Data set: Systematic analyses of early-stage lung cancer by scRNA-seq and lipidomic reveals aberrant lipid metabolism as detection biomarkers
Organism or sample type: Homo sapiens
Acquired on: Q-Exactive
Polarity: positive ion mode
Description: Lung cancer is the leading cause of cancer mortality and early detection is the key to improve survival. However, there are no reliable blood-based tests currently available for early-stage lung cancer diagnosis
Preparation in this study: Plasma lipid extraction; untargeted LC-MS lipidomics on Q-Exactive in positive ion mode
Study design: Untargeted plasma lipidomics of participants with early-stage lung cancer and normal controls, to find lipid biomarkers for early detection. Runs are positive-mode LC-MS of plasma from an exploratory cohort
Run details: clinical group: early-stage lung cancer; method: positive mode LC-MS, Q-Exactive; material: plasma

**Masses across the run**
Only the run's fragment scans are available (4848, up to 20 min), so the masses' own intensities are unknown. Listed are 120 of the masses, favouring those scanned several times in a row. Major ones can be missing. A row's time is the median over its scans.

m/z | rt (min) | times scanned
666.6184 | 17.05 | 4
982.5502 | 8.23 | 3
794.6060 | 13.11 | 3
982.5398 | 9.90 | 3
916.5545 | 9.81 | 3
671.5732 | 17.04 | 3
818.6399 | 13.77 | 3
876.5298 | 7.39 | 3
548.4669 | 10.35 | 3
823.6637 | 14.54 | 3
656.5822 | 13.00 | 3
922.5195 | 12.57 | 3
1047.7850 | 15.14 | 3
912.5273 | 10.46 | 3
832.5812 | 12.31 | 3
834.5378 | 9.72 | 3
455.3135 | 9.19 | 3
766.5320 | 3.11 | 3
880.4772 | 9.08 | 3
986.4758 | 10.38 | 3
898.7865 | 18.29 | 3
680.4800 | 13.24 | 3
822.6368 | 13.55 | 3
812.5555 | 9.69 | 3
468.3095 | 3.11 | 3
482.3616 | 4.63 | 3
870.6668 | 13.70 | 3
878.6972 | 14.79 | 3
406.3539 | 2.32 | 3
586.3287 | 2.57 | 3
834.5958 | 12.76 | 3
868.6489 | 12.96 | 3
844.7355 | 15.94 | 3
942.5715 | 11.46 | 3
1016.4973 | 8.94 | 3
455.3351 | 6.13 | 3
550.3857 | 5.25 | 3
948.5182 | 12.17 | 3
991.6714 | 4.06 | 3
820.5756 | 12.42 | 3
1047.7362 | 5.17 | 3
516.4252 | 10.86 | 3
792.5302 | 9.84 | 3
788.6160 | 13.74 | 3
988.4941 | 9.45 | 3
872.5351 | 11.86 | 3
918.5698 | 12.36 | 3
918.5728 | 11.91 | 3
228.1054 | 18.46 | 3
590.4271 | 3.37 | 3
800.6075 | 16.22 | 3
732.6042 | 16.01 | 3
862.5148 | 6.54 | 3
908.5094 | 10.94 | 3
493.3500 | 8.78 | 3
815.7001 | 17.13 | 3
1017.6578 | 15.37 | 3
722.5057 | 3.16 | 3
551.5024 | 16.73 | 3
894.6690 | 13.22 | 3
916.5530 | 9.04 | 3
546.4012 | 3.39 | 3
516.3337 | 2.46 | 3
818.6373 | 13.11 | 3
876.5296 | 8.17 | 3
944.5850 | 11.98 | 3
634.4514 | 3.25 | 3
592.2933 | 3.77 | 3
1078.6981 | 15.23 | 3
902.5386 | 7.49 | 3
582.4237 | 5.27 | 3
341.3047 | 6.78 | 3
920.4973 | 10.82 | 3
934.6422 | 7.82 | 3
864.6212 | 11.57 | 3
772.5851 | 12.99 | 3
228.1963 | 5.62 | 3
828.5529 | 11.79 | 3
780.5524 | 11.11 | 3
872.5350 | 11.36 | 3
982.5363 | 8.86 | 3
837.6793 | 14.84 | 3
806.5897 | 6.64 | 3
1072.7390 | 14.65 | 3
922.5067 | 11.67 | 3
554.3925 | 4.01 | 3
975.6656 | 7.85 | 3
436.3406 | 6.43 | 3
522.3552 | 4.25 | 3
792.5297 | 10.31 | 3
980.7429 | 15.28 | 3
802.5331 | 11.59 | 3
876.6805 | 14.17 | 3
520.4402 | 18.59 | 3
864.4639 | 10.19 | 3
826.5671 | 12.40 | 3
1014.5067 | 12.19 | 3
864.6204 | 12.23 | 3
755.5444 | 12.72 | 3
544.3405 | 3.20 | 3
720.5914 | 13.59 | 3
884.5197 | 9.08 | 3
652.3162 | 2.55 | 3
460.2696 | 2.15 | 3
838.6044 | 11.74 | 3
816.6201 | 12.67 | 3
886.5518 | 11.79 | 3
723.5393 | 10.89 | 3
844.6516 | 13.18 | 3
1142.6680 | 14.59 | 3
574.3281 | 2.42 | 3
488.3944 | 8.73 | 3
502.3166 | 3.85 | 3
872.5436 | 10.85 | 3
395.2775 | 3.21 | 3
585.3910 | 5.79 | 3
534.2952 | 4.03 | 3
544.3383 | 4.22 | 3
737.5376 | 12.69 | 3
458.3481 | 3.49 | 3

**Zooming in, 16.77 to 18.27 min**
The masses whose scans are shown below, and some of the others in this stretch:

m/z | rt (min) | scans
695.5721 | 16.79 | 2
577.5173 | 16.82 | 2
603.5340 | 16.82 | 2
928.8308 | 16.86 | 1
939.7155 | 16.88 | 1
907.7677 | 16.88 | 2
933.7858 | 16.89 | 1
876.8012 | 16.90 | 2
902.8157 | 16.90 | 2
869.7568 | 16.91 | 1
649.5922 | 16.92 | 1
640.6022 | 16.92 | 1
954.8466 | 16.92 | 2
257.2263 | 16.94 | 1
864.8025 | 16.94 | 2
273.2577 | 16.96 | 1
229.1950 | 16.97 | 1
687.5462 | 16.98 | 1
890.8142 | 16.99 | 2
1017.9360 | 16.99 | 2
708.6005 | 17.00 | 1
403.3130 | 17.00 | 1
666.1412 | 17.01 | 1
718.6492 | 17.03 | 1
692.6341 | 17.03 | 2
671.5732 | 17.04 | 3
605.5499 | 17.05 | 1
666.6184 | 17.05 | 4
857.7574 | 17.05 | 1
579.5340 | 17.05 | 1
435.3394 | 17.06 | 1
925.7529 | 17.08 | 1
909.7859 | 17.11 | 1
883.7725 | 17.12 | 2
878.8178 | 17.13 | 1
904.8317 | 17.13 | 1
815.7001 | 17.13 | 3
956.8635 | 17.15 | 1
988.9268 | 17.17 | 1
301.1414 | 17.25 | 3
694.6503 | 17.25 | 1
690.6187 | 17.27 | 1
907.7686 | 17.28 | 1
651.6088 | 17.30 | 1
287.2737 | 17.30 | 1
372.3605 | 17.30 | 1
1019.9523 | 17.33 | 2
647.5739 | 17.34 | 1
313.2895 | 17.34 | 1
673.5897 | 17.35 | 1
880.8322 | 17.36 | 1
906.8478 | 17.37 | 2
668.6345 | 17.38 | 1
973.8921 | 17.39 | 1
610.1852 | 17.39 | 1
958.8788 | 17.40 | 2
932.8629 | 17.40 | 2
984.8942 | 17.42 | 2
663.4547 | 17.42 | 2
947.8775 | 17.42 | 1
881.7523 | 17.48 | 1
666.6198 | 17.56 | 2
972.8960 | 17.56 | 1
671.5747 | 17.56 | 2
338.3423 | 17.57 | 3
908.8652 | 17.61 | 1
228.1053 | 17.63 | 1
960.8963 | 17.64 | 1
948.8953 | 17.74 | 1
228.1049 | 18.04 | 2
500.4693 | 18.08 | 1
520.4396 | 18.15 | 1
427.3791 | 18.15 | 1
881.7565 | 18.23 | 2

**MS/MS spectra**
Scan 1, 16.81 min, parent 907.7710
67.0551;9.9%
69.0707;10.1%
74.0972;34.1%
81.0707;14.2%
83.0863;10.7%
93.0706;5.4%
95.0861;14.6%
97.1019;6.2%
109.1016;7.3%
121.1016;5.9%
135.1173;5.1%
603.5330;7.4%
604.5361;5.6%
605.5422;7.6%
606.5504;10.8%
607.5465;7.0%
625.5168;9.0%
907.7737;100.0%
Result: Ion formula C57H104NaO6+; adduct and structure open. Confidence 0.98.
Assigned peaks: 67.0551: C5H7+; 69.0707: C5H9+; 81.0707: C6H9+; 83.0863: C6H11+; 93.0706: C7H9+; 95.0861: C7H11+; 97.1019: C7H13+; 109.1016: C8H13+; 121.1016: C9H13+; 135.1173: C10H15+; 625.5168: C39H70NaO4+; 907.7737: C57H104NaO6+ precursor

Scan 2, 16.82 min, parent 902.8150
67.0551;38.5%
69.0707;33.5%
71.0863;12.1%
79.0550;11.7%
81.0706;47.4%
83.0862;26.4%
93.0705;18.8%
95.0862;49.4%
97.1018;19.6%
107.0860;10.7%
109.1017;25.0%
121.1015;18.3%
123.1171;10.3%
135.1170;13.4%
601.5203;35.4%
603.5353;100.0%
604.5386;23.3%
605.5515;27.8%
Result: Lipid: TG 54:3 (C57H104O6, [M+NH4]+).
Assigned peaks: 67.0551: C5H7+; 69.0707: C5H9+; 71.0863: C5H11+; 79.0550: C6H7+; 81.0706: C6H9+; 83.0862: C6H11+; 93.0705: C7H9+; 95.0862: C7H11+; 97.1018: C7H13+; 107.0860: C8H11+; 109.1017: C8H13+; 121.1015: C9H13+; 123.1171: C9H15+; 135.1170: C10H15+; 601.5203: C39H69O4+; 603.5353: C39H71O4+; 605.5515: C39H73O4+

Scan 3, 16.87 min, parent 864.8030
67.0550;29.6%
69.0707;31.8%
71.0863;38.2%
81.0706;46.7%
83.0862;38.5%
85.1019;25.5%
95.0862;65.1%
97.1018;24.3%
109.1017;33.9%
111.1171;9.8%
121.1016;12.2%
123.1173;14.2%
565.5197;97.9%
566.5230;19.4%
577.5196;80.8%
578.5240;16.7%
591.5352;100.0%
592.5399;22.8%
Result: Level 3: TG 51:1 | C54H102O6 | [M+NH4]+. Sum composition; the individual chains are not resolved.
Assigned peaks: 67.0550: C5H7+; 69.0707: C5H9+; 71.0863: C5H11+; 81.0706: C6H9+; 83.0862: C6H11+; 85.1019: C6H13+; 95.0862: C7H11+; 97.1018: C7H13+; 109.1017: C8H13+; 111.1171: C8H15+; 121.1016: C9H13+; 123.1173: C9H15+; 565.5197: C36H69O4+; 577.5196: C37H69O4+; 591.5352: C38H71O4+

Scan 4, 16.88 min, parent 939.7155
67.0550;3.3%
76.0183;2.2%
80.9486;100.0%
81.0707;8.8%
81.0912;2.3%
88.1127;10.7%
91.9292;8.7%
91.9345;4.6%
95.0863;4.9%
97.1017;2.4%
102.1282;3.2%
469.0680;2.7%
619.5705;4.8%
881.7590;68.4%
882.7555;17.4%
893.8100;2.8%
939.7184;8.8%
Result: Low-mass fragments fit 88.1127 C5H14N+, 81.0707 C6H9+. No confident formula. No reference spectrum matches.

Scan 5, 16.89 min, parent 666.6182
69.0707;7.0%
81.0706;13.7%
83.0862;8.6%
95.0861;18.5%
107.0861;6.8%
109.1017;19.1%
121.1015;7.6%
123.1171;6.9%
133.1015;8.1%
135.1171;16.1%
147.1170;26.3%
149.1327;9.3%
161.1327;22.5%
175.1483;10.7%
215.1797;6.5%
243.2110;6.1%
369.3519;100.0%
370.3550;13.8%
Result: Level 3: CE 18:2 | C45H76O2 | [M+NH4]+.
Assigned peaks: 69.0707: C5H9+; 81.0706: C6H9+; 83.0862: C6H11+; 95.0861: C7H11+; 107.0861: C8H11+; 109.1017: C8H13+; 121.1015: C9H13+; 123.1171: C9H15+; 133.1015: C10H13+; 135.1171: C10H15+; 147.1170: C11H15+; 149.1327: C11H17+; 161.1327: C12H17+; 175.1483: C13H19+; 215.1797: C16H23+; 243.2110: C18H27+; 369.3519: C27H45+

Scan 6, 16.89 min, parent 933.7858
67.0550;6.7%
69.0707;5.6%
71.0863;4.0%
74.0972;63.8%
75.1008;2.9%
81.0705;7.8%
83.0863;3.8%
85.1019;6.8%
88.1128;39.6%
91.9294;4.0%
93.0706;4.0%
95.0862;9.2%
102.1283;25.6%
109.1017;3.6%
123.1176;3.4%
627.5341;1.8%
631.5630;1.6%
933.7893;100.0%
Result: Tentative composition C59H106NaO6+. Some main peaks are unassigned, so the spectrum may be mixed.

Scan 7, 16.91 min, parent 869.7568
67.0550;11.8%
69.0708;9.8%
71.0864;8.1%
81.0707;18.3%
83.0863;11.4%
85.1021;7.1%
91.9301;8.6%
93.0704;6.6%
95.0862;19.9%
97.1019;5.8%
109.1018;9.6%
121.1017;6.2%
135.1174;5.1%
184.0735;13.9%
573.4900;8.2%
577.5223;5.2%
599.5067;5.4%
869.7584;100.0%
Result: Elutes with scan 3, and together they fit one molecule, C54H102O6, as [M+NH4]+ there and [M+Na]+ here. Without that clue: Low-mass fragments fit 135.1174 C10H15+, 121.1017 C9H13+, 109.1018 C8H13+, 97.1019 C7H13+, 95.0862 C7H11+, 93.0704 C7H9+, 85.1021 C6H13+, 83.0863 C6H11+, 81.0707 C6H9+, 71.0864 C5H11+, 69.0708 C5H9+, 67.0550 C5H7+. No confident formula. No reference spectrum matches.

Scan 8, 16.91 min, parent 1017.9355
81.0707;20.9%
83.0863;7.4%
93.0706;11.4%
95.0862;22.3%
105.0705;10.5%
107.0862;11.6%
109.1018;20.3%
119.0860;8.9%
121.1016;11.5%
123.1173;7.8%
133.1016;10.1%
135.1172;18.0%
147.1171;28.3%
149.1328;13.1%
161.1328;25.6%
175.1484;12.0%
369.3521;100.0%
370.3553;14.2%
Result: Low-mass fragments fit 135.1172 C10H15+, 133.1016 C10H13+, 123.1173 C9H15+, 121.1016 C9H13+, 119.0860 C9H11+, 109.1018 C8H13+, 107.0862 C8H11+, 105.0705 C8H9+, 95.0862 C7H11+, 93.0706 C7H9+, 83.0863 C6H11+, 81.0707 C6H9+. No confident formula. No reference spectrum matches.

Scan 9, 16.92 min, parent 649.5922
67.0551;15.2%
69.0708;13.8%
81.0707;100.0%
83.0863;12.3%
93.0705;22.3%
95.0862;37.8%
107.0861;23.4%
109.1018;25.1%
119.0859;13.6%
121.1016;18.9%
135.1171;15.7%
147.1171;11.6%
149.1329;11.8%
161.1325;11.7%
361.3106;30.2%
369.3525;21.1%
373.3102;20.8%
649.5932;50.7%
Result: Tentatively the lipid CE 18:2 (C45H76O2, [M+H]+). Confidence 0.54.
Assigned peaks: 67.0551: C5H7+; 69.0708: C5H9+; 81.0707: C6H9+; 83.0863: C6H11+; 93.0705: C7H9+; 95.0862: C7H11+; 107.0861: C8H11+; 109.1018: C8H13+; 119.0859: C9H11+; 121.1016: C9H13+; 135.1171: C10H15+; 147.1171: C11H15+; 149.1329: C11H17+; 161.1325: C12H17+; 361.3106: C24H41O2+; 369.3525: C27H45+; 373.3102: C25H41O2+; 649.5932: C45H77O2+ precursor

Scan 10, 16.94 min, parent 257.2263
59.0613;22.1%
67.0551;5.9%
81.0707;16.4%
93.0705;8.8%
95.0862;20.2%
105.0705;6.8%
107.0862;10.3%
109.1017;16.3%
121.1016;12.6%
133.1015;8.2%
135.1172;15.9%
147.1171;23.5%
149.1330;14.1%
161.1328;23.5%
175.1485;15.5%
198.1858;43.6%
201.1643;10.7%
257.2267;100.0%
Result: Ion formula C19H29+; adduct and structure open. Confidence 0.97.
Ranked candidates: CC12C=CCC1C1CC=C3CCCCC3(C)C1CC2 as [M+H]+ (0.21); Androstenol, CC12C=CCC1C1CCC3CC(O)CCC3(C)C1CC2 as [M+H-H2O]+ (0.07); Androstane-3,17-diol, CC12CCC3C(CCC4CC(O)CCC43C)C1CCC2O as [M+H-2H2O]+ (0.06); CC12CCCC=C1CCC1C2CCC2(C)C(O)CCC12 as [M+H-H2O]+ (0.04); none of these (0.62)
Assigned peaks: 67.0551: C5H7+; 81.0707: C6H9+; 93.0705: C7H9+; 95.0862: C7H11+; 105.0705: C8H9+; 107.0862: C8H11+; 109.1017: C8H13+; 121.1016: C9H13+; 133.1015: C10H13+; 135.1172: C10H15+; 147.1171: C11H15+; 149.1330: C11H17+; 161.1328: C12H17+ (loss of C7H12); 175.1485: C13H19+ (loss of C6H10); 201.1643: C15H21+ (loss of C4H8); 257.2267: C19H29+ precursor

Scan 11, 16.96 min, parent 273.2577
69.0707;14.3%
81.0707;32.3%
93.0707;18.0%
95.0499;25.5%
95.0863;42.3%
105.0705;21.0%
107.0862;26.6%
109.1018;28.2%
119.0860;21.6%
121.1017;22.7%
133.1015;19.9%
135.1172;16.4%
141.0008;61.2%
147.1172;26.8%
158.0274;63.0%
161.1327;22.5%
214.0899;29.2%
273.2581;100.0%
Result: Tentative composition C20H33+. Confidence 0.74.
Assigned peaks: 69.0707: C5H9+; 81.0707: C6H9+; 93.0707: C7H9+; 95.0863: C7H11+; 105.0705: C8H9+; 107.0862: C8H11+; 109.1018: C8H13+; 119.0860: C9H11+; 121.1017: C9H13+; 133.1015: C10H13+; 135.1172: C10H15+; 147.1172: C11H15+; 161.1327: C12H17+; 273.2581: C20H33+ precursor

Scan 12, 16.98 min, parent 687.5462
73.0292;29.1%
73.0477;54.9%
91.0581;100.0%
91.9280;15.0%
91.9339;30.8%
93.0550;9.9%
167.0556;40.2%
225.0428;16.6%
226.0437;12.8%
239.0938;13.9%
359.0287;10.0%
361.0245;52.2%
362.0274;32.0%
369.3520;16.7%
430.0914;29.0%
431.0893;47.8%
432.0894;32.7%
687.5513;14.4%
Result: Elutes with scan 5, and the two masses fit one molecule, C45H76O2, as [M+NH4]+ there and [M+K]+ here. That would make the ion C45H76KO2+.

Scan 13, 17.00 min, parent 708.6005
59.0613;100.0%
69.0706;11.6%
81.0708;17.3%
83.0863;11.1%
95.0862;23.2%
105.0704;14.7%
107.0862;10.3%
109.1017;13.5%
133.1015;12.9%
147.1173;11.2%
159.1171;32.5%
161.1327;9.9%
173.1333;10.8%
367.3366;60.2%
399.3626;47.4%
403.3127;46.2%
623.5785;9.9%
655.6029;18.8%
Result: Tentative composition C44H83ClNO3+. Confidence 0.86.
Assigned peaks: 69.0706: C5H9+; 81.0708: C6H9+; 83.0863: C6H11+; 95.0862: C7H11+; 105.0704: C8H9+; 107.0862: C8H11+; 109.1017: C8H13+; 133.1015: C10H13+; 147.1173: C11H15+; 159.1171: C12H15+; 161.1327: C12H17+; 173.1333: C13H17+; 367.3366: C27H43+

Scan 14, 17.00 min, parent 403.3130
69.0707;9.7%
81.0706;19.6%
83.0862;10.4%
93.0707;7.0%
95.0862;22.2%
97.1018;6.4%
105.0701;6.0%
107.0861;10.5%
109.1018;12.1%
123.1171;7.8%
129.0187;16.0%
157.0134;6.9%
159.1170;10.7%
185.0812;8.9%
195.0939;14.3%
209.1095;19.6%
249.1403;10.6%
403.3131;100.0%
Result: Low-mass fragments fit 123.1171 C9H15+, 109.1018 C8H13+, 107.0861 C8H11+, 105.0701 C8H9+, 97.1018 C7H13+, 95.0862 C7H11+, 93.0707 C7H9+, 83.0862 C6H11+, 81.0706 C6H9+, 69.0707 C5H9+. No confident formula. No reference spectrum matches.

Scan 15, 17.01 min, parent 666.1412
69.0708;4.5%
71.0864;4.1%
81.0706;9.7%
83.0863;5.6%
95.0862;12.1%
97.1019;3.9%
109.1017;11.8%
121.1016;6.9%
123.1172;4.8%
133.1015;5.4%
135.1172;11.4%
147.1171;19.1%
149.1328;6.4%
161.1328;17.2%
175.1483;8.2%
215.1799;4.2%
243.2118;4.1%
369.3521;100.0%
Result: Low-mass fragments fit 149.1328 C11H17+, 135.1172 C10H15+, 133.1015 C10H13+, 121.1016 C9H13+, 109.1017 C8H13+, 95.0862 C7H11+, 83.0863 C6H11+, 81.0706 C6H9+. No confident formula. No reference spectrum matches.

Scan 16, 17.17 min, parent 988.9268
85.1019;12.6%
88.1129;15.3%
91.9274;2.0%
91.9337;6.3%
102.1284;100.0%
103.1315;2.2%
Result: Tentative composition C63H122NO6+. Confidence 0.84.
Assigned peaks: 85.1019: C6H13+

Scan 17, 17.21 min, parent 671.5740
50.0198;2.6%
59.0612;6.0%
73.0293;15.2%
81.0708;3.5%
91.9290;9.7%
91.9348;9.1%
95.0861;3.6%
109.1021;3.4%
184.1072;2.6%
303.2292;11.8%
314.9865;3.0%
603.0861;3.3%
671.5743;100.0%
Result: This mass peaks at the same time as that of scan 5, and together they fit one molecule, C45H76O2, as [M+NH4]+ there and [M+Na]+ here. Tentatively the lipid CE 18:2 (C45H76O2, [M+Na]+). This scan alone may not settle the call. Confidence 0.58.
Assigned peaks: 73.0293: C3H5O2+; 81.0708: C6H9+; 95.0861: C7H11+; 109.1021: C8H13+; 303.2292: C18H32NaO2+; 671.5743: C45H76NaO2+ precursor

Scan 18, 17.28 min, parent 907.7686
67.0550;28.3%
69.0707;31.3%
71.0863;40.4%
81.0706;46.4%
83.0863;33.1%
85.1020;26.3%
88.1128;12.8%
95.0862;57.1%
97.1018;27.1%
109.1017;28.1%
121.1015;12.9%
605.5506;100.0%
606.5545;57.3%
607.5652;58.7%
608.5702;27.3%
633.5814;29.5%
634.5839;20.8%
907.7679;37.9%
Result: Tentative composition C57H104NaO6+.
Assigned peaks: 67.0550: C5H7+; 69.0707: C5H9+; 71.0863: C5H11+; 81.0706: C6H9+; 83.0863: C6H11+; 85.1020: C6H13+; 95.0862: C7H11+; 97.1018: C7H13+; 109.1017: C8H13+; 121.1015: C9H13+; 907.7679: C57H104NaO6+ precursor

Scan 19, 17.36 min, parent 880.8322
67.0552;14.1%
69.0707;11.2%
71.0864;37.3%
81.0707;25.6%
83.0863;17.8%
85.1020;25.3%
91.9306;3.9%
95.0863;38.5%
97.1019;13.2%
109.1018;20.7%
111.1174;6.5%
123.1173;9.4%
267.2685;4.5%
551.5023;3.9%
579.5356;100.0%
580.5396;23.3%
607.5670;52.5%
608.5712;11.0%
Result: Lipid: TG 52:0 (C55H106O6, [M+NH4]+).
Assigned peaks: 67.0552: C5H7+; 69.0707: C5H9+; 71.0864: C5H11+; 81.0707: C6H9+; 83.0863: C6H11+; 85.1020: C6H13+; 95.0863: C7H11+; 97.1019: C7H13+; 109.1018: C8H13+; 111.1174: C8H15+; 123.1173: C9H15+; 267.2685: C18H35O+; 579.5356: C37H71O4+; 607.5670: C39H75O4+

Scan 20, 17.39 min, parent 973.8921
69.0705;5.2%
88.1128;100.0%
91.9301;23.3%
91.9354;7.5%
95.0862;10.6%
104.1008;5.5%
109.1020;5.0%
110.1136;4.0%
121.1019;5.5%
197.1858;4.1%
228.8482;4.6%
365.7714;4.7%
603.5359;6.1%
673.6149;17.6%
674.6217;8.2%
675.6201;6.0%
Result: Ion formula C61H117N2O6+; adduct and structure open. This ion alone may not settle the call. Confidence 0.95.
Assigned peaks: 69.0705: C5H9+; 88.1128: C5H14N+; 95.0862: C7H11+; 109.1020: C8H13+; 121.1019: C9H13+

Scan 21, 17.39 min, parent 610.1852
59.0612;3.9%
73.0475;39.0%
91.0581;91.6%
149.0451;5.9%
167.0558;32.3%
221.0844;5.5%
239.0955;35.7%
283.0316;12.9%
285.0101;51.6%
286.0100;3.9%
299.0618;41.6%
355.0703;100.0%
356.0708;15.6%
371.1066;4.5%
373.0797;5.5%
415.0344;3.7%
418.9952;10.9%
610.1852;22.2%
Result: Reads as siloxane background ion. Confidence 0.95.

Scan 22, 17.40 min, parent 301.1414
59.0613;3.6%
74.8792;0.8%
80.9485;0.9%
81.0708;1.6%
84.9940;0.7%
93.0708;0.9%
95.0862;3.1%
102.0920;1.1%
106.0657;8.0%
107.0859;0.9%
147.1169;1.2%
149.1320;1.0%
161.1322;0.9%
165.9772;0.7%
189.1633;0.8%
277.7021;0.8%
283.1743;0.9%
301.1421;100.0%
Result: Tentative composition C16H22NaO4+.

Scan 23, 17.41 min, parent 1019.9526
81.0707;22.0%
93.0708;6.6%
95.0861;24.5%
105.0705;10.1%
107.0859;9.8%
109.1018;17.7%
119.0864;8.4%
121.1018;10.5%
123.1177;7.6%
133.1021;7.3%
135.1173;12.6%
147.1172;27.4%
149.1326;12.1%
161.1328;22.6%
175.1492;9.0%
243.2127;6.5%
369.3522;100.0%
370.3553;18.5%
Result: [M+H]+ of C72H122O2; a weak lead is CC(C)CCCC(C)C1CCC2C3CC=C4CC(CCCCCCCCC=CCCCCCCCC(=O)OC5CCC6(C)C(=CCC7C6CCC6(C)C(C(C)CCCC(C)C)CCC76)C5)CCC4(C)C3CCC12C or something close to it. This scan alone may not settle the call. Confidence 0.60.
Assigned peaks: 81.0707: C6H9+; 93.0708: C7H9+; 95.0861: C7H11+; 105.0705: C8H9+; 107.0859: C8H11+; 109.1018: C8H13+; 119.0864: C9H11+; 121.1018: C9H13+; 123.1177: C9H15+; 133.1021: C10H13+; 135.1173: C10H15+; 147.1172: C11H15+; 149.1326: C11H17+; 161.1328: C12H17+; 175.1492: C13H19+; 243.2127: C18H27+; 369.3522: C27H45+

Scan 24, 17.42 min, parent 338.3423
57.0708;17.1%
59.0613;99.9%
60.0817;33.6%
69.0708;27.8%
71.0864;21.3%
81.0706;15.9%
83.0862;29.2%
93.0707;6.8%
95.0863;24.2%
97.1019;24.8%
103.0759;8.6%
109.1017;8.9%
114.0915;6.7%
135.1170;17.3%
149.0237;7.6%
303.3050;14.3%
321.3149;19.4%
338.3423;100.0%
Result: Ion C22H44NO+, likely [M+H]+ of C22H43NO; structure open. Confidence 0.81.
Assigned peaks: 57.0708: C4H9+; 60.0817: C3H10N+; 69.0708: C5H9+; 71.0864: C5H11+; 81.0706: C6H9+; 83.0862: C6H11+; 93.0707: C7H9+; 95.0863: C7H11+; 97.1019: C7H13+; 109.1017: C8H13+; 114.0915: C6H12NO+; 135.1170: C10H15+; 303.3050: C22H39+ (loss of H2O + NH3); 321.3149: C22H41O+ (loss of NH3); 338.3423: C22H44NO+ precursor

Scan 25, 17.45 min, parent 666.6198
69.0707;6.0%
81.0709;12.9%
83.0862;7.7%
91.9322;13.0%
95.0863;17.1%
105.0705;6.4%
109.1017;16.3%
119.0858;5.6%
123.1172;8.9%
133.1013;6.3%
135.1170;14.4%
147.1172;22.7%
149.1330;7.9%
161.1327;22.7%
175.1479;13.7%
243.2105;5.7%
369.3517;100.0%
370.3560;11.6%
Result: Fragments are those of a cholesteryl ester. Mass fits CE 18:2, C45H76O2, as [M+NH4]+.
Assigned peaks: 69.0707: C5H9+; 81.0709: C6H9+; 83.0862: C6H11+; 95.0863: C7H11+; 105.0705: C8H9+; 109.1017: C8H13+; 119.0858: C9H11+; 123.1172: C9H15+; 133.1013: C10H13+; 135.1170: C10H15+; 147.1172: C11H15+; 149.1330: C11H17+; 161.1327: C12H17+; 175.1479: C13H19+; 243.2105: C18H27+; 369.3517: C27H45+

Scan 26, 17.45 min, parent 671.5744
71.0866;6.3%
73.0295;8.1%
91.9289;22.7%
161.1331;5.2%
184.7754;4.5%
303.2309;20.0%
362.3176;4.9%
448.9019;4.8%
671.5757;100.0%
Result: Appears at about the same time as scan 25, and together they fit one molecule, C45H76O2, as [M+NH4]+ there and [M+Na]+ here. The ion is then C45H76NaO2+.
Assigned peaks: 71.0866: C5H11+; 73.0295: C3H5O2+; 161.1331: C12H17+; 303.2309: C18H32NaO2+; 671.5757: C45H76NaO2+ precursor

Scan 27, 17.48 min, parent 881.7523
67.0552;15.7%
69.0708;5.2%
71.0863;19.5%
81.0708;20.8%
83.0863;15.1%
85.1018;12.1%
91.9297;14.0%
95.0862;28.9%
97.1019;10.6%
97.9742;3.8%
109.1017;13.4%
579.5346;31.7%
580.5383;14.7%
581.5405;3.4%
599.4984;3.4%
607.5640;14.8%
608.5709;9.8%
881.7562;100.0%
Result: Tentative composition C55H102NaO6+. Confidence 0.72.
Assigned peaks: 67.0552: C5H7+; 69.0708: C5H9+; 71.0863: C5H11+; 81.0708: C6H9+; 83.0863: C6H11+; 85.1018: C6H13+; 95.0862: C7H11+; 97.1019: C7H13+; 109.1017: C8H13+; 607.5640: C37H76NaO4+; 881.7562: C55H102NaO6+ precursor

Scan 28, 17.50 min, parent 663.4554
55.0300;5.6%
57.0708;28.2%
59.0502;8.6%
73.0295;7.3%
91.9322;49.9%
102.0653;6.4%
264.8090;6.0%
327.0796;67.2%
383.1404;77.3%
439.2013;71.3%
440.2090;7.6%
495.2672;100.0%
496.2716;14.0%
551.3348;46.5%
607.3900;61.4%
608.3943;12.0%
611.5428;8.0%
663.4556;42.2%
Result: [M+H]+ of C42H63O4P; probably Tris(2,4-di-tert-butylphenyl)phosphate, CC(C)(C)c1ccc(OP(=O)(Oc2ccc(C(C)(C)C)cc2C(C)(C)C)Oc2ccc(C(C)(C)C)cc2C(C)(C)C)c(C(C)(C)C)c1 or a near isomer. Confidence 0.77. Class: Organic phosphoric acids and derivatives.
Ranked candidates for C42H63O4P [M+H]+: Tris(2,4-di-tert-butylphenyl)phosphate, CC(C)(C)c1ccc(OP(=O)(Oc2ccc(C(C)(C)C)cc2C(C)(C)C)Oc2ccc(C(C)(C)C)cc2C(C)(C)C)c(C(C)(C)C)c1 (0.44); none of these (0.56)
Assigned peaks: 57.0708: C4H9+; 59.0502: C3H7O+; 383.1404: C22H24O4P+; 495.2672: C30H40O4P+; 551.3348: C34H48O4P+; 607.3900: C38H56O4P+ (loss of C4H8); 663.4556: C42H64O4P+ precursor

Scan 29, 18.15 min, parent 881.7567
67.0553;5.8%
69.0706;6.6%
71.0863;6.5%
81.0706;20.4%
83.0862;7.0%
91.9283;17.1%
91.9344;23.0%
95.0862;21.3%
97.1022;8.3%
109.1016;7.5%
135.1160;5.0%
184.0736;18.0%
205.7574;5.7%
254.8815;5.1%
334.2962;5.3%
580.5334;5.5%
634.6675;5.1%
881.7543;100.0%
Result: Low-mass fragments fit 109.1016 C8H13+, 97.1022 C7H13+, 95.0862 C7H11+, 83.0862 C6H11+, 81.0706 C6H9+, 71.0863 C5H11+, 69.0706 C5H9+, 67.0553 C5H7+. No confident formula. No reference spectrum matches.

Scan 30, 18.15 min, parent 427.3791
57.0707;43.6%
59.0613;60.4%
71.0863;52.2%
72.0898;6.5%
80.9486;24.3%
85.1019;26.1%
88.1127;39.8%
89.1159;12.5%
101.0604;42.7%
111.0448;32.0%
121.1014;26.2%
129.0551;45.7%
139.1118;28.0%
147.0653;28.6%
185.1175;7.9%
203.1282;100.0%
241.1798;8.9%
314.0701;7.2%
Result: Ion C26H51O4+, likely [M+H]+ of C26H50O4; structure open. Confidence 0.97. Class: Fatty Acyls.
Ranked candidates for C26H50O4 [M+H]+: Dioctyl sebacate, CCCCCCCCOC(=O)CCCCCCCCC(=O)OCCCCCCCC (0.06); bis (2ethylhexyl) sebacate, CCCCC(CC)COC(=O)CCCCCCCCC(=O)OCC(CC)CCCC (0.05); none of these (0.89)
Assigned peaks: 57.0707: C4H9+; 71.0863: C5H11+; 85.1019: C6H13+; 101.0604: C5H9O2+; 111.0448: C6H7O2+; 121.1014: C9H13+; 129.0551: C6H9O3+; 139.1118: C9H15O+; 147.0653: C6H11O4+; 185.1175: C10H17O3+; 203.1282: C10H19O4+; 241.1798: C14H25O3+

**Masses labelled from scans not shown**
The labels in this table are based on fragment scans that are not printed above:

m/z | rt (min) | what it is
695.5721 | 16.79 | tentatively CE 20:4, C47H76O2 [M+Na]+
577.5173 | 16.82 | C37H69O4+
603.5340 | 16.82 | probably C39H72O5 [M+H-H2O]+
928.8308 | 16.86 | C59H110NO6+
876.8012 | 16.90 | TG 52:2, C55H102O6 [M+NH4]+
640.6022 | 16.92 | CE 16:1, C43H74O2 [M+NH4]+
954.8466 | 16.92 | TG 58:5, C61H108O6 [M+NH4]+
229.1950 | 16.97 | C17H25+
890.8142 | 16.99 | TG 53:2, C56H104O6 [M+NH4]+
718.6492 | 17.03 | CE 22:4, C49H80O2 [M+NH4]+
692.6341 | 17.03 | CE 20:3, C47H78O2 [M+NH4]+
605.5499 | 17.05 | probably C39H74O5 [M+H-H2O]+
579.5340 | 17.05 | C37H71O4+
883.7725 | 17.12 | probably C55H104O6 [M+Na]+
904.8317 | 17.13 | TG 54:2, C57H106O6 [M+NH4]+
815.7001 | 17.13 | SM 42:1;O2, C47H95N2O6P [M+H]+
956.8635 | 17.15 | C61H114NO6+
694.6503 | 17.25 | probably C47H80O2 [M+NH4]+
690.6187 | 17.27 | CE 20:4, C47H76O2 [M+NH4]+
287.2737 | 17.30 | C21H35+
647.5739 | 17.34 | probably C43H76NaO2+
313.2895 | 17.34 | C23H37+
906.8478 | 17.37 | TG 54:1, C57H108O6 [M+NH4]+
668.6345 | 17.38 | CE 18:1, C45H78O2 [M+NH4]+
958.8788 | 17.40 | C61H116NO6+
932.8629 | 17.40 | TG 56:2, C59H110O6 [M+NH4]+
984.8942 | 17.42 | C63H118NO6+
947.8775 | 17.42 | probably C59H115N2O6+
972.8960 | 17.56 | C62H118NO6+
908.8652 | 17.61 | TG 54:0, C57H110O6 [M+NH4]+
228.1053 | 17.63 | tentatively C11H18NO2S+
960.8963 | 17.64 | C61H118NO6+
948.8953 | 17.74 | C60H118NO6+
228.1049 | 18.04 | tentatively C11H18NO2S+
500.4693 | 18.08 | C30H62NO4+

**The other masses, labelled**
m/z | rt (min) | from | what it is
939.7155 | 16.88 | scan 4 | unlabelled
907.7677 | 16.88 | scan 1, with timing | probably [M+Na]+ of the molecule that gives 902.8157 (TG 54:3)
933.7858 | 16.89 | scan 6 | tentatively C59H106NaO6+ (the spectrum may be mixed)
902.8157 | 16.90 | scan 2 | TG 54:3, C57H104O6 [M+NH4]+
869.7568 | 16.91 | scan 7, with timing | probably [M+Na]+ of the molecule that gives 864.8025 (TG 51:1)
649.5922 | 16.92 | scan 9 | tentatively CE 18:2, C45H76O2 [M+H]+
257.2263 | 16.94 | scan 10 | C19H29+
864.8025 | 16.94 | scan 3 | TG 51:1, C54H102O6 [M+NH4]+
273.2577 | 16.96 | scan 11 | tentatively C20H33+
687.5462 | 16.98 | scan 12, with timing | probably [M+K]+ of the molecule that gives 666.6184 (CE 18:2)
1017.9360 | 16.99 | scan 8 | unlabelled
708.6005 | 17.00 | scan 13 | tentatively C44H83ClNO3+
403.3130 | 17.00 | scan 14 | unlabelled
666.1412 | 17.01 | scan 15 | unlabelled
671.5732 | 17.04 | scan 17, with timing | probably [M+Na]+ of the molecule that gives 666.6184 (CE 18:2)
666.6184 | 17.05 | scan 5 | CE 18:2, C45H76O2 [M+NH4]+
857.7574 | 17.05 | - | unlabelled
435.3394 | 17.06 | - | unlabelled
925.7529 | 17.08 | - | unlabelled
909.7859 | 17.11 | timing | probably [M+Na]+ of the molecule that gives 904.8317 (TG 54:2)
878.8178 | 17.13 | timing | probably [M+NH4]+ of the molecule that gives 883.7725 (C55H104O6)
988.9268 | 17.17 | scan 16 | tentatively C63H122NO6+
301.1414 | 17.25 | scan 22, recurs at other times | tentatively C16H22NaO4+ (perhaps background, or a peak's tail)
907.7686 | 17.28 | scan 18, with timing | tentatively C57H104NaO6+, though it may just be [M+2Na-H]+ of the molecule that gives 880.8322 (TG 52:0)
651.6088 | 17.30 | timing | probably [M+H]+ of the molecule that gives 668.6345 (CE 18:1)
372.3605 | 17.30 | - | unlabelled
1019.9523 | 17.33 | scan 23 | tentatively CC(C)CCCC(C)C1CCC2C3CC=C4CC(CCCCCCCCC=CCCCCCCCC(=O)OC5CCC6(C)C(=CCC7C6CCC6(C)C(C(C)CCCC(C)C)CCC76)C5)CCC4(C)C3CCC12C or an isomer, C72H122O2 [M+H]+
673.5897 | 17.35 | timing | probably [M+Na]+ of the molecule that gives 668.6345 (CE 18:1)
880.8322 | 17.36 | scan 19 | TG 52:0, C55H106O6 [M+NH4]+
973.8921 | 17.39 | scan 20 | probably C61H117N2O6+
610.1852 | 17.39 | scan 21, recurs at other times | probably a siloxane background ion (perhaps background, or a peak's tail)
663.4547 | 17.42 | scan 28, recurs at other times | likely Tris(2,4-di-tert-butylphenyl)phosphate or an isomer, C42H63O4P [M+H]+, usually a lab contaminant (perhaps background, or a peak's tail)
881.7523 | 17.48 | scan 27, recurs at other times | tentatively C55H102NaO6+ (perhaps background, or a peak's tail)
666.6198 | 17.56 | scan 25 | CE 18:2, C45H76O2 [M+NH4]+
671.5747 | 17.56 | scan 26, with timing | probably [M+Na]+ of the molecule that gives 666.6198 (CE 18:2)
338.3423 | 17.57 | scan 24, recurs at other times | probably C22H43NO [M+H]+ (perhaps background, or a peak's tail)
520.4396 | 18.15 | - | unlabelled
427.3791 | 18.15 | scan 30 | probably C26H50O4 [M+H]+
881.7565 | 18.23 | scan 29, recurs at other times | unlabelled (perhaps background, or a peak's tail)

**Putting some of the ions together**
- At 16.90 min, 2 masses probably come from one molecule, TG 54:3 (C57H104O6): 902.8157 [M+NH4]+ and 907.7677 [M+Na]+.
- At 16.94 min, 2 masses probably come from one molecule, TG 51:1 (C54H102O6): 864.8025 [M+NH4]+ and 869.7568 [M+Na]+.
- At 17.05 min, 3 masses probably come from one molecule, CE 18:2 (C45H76O2): 666.6184 [M+NH4]+, 671.5732 [M+Na]+ and 687.5462 [M+K]+.
- At 17.12 min, 2 masses probably come from one molecule, C55H104O6: 883.7725 [M+Na]+ and 878.8178 [M+NH4]+.
- At 17.13 min, 2 masses probably come from one molecule, TG 54:2 (C57H106O6): 904.8317 [M+NH4]+ and 909.7859 [M+Na]+.
- At 17.38 min, 3 masses probably come from one molecule, CE 18:1 (C45H78O2): 668.6345 [M+NH4]+, 651.6088 [M+H]+ and 673.5897 [M+Na]+.
- At 17.56 min, 2 masses probably come from one molecule, CE 18:2 (C45H76O2): 666.6198 [M+NH4]+ and 671.5747 [M+Na]+.